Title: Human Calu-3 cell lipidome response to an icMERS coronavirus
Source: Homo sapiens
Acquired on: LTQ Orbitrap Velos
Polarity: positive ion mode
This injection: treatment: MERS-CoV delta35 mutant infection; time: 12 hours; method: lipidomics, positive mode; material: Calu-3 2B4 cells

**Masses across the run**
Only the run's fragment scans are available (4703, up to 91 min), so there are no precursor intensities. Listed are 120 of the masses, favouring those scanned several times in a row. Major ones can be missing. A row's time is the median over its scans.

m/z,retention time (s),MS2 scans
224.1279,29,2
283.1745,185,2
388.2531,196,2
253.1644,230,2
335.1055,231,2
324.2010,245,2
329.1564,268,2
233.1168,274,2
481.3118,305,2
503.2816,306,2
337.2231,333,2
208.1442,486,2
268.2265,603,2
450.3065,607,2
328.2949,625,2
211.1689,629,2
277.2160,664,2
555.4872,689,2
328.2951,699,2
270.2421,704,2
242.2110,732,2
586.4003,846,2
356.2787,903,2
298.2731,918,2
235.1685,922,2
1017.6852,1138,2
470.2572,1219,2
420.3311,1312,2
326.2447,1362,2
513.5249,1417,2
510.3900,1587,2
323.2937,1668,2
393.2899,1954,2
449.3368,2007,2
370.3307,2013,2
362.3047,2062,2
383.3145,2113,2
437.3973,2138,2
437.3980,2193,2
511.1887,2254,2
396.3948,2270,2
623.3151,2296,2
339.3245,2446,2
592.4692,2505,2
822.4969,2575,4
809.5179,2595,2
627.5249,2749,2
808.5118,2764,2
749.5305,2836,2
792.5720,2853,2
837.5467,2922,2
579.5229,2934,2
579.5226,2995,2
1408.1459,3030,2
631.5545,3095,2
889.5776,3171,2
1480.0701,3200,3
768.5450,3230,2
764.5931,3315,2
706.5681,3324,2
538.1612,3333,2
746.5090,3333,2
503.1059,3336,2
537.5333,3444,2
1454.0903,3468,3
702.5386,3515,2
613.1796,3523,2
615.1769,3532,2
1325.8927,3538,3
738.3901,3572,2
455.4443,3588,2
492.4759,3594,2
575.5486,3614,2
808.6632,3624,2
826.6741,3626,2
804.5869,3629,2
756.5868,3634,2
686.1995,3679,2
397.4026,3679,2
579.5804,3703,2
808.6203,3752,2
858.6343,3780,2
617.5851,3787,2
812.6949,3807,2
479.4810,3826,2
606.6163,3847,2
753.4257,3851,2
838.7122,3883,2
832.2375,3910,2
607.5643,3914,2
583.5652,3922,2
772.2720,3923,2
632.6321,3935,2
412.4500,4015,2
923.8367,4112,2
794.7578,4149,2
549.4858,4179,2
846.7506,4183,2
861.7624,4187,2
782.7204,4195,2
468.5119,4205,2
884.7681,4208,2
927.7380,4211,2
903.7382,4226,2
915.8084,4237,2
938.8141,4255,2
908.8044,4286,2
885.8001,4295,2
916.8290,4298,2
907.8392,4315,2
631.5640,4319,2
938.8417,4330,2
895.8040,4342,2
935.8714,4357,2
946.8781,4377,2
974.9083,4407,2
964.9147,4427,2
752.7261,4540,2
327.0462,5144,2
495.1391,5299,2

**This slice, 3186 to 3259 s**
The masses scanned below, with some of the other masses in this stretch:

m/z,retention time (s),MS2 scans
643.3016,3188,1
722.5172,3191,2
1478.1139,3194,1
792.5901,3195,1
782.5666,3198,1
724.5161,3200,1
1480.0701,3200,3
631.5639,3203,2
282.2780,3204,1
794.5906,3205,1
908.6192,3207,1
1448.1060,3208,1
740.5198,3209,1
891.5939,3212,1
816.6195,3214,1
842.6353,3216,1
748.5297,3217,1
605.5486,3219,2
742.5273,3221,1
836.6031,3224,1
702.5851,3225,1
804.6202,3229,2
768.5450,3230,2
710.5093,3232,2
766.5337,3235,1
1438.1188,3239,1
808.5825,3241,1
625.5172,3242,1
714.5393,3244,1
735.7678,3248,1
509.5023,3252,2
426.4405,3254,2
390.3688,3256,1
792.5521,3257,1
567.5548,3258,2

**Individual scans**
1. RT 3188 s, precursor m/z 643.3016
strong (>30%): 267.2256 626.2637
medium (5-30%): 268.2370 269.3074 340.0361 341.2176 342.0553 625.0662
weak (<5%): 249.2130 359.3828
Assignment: Formula: undetermined. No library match.

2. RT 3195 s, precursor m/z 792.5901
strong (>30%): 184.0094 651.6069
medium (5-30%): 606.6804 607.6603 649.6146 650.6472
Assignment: Ion formula probably C46H83NO7P+. A better scan would help confirm this. Much of the strong signal is not assigned to this ion.

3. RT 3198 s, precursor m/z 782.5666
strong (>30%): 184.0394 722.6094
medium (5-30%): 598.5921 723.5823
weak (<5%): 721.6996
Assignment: Probably PC 36:4, C44H80NO8P, as [M+H]+. A better scan would help confirm this. Estimated probability 0.78.

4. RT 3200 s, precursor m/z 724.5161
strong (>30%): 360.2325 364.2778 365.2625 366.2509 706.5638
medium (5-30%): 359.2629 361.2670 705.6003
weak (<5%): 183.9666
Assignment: Ion formula probably C41H73NO7P+. What was isolated is the M+2 isotope of that ion.

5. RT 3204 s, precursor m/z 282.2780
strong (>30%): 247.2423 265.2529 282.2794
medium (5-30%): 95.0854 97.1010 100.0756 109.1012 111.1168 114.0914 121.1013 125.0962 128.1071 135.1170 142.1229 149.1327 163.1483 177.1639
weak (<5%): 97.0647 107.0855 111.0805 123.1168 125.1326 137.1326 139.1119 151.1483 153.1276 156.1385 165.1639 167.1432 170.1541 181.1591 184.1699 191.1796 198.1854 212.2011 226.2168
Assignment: Losses from the precursor: NH3 to 265.2529, H2O + NH3 to 247.2423. Assigned ions: 265.2529 C18H33O+, 247.2423 C18H31+. A weak lead: FA 18:1 amide, C18H35NO, [M+H]+. Estimated probability 0.61.

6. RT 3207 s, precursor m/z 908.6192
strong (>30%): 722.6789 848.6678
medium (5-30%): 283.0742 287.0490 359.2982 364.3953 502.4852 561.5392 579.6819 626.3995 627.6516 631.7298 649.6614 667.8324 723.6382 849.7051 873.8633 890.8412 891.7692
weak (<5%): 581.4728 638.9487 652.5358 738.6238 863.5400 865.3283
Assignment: Ion formula probably C47H91NO13P+.

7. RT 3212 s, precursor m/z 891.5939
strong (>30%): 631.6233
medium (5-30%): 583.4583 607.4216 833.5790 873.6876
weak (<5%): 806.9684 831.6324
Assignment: Ion formula probably C47H88O13P+. This ion alone may not settle the call.

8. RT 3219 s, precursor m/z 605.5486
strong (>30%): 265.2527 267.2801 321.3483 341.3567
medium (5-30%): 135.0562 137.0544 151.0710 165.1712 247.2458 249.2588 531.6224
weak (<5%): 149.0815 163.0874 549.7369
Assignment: Fragments: 265.2527 C18H33O+, 249.2588 C18H33+, 149.0815 C6H13O4+. Ion formula probably C39H73O4+.

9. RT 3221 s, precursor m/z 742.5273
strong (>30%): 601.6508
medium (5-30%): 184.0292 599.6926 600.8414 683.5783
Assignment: The ion is C41H75NO8P+. What was isolated is the M+2 isotope of that ion.

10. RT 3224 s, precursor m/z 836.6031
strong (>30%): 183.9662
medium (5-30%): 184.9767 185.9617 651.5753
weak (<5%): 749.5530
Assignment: Ion formula probably C48H85NO8P+. What was isolated is the M+2 isotope of that ion.

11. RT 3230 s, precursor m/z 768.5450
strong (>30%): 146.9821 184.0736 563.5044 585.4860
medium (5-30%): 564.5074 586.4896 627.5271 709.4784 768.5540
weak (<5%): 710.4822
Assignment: Ion formula probably C41H80NNaO8P+. Estimated probability 0.74.

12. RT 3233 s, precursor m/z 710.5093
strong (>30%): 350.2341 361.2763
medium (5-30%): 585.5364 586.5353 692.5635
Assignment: The ion is C40H73NO7P+. A better scan would help confirm this. Estimated probability 0.97.

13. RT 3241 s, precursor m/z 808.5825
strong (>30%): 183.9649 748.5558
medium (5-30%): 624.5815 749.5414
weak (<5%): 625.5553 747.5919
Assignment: Ion formula probably C46H83NO8P+. Estimated probability 0.51.

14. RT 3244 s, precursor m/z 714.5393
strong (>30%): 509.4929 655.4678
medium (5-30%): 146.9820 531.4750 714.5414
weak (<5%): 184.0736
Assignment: Losses from the precursor: C3H9N to 655.4678. Probably PC O-30:0, C38H78NO7P, as [M+Na]+. Estimated probability 0.89.

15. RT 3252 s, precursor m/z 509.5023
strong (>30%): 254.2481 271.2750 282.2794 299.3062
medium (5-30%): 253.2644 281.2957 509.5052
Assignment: [M+H]+ of C32H64N2O2; probably N-[2-(tetradecanoylamino)ethyl]hexadecanamide, CCCCCCCCCCCCCCCC(=O)NCCNC(=O)CCCCCCCCCCCCC or a near isomer. Estimated probability 0.79.

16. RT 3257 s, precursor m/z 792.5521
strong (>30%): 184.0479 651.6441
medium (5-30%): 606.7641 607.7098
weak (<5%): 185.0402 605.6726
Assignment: Ion formula probably C45H79NO8P+. Much of the strong signal is not assigned to this ion.

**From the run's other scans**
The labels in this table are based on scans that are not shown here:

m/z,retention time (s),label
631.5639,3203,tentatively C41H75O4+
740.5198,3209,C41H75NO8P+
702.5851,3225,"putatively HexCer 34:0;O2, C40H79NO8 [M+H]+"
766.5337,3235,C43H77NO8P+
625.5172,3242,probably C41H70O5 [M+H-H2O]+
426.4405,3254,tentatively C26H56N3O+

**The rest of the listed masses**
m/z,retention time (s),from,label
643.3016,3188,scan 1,not assigned
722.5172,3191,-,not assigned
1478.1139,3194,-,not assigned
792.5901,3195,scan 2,tentatively C46H83NO7P+ (the spectrum may be mixed)
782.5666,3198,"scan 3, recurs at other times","likely PC 36:4, C44H80NO8P [M+H]+ (perhaps background, or a peak's tail)"
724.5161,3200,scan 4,perhaps an isotope peak of C41H73NO7P+
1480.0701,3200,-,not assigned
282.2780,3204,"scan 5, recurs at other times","tentatively FA 18:1 amide, C18H35NO [M+H]+, usually a lab contaminant (perhaps background, or a peak's tail)"
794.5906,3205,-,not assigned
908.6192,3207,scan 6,tentatively C47H91NO13P+
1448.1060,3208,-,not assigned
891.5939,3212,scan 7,tentatively C47H88O13P+
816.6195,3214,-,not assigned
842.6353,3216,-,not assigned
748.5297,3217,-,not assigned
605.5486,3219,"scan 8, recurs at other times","tentatively C39H73O4+ (perhaps background, or a peak's tail)"
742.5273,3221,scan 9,perhaps an isotope peak of C41H75NO8P+
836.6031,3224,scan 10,perhaps an isotope peak of C48H85NO8P+
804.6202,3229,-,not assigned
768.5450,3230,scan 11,tentatively C41H80NNaO8P+
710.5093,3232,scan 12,probably C40H73NO7P+
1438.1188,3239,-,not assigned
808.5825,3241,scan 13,tentatively C46H83NO8P+
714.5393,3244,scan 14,"likely PC O-30:0, C38H78NO7P [M+Na]+"
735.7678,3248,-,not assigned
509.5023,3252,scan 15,"likely N-[2-(tetradecanoylamino)ethyl]hexadecanamide or an isomer, C32H64N2O2 [M+H]+, usually a lab contaminant"
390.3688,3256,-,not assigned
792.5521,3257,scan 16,tentatively C45H79NO8P+ (the spectrum may be mixed)
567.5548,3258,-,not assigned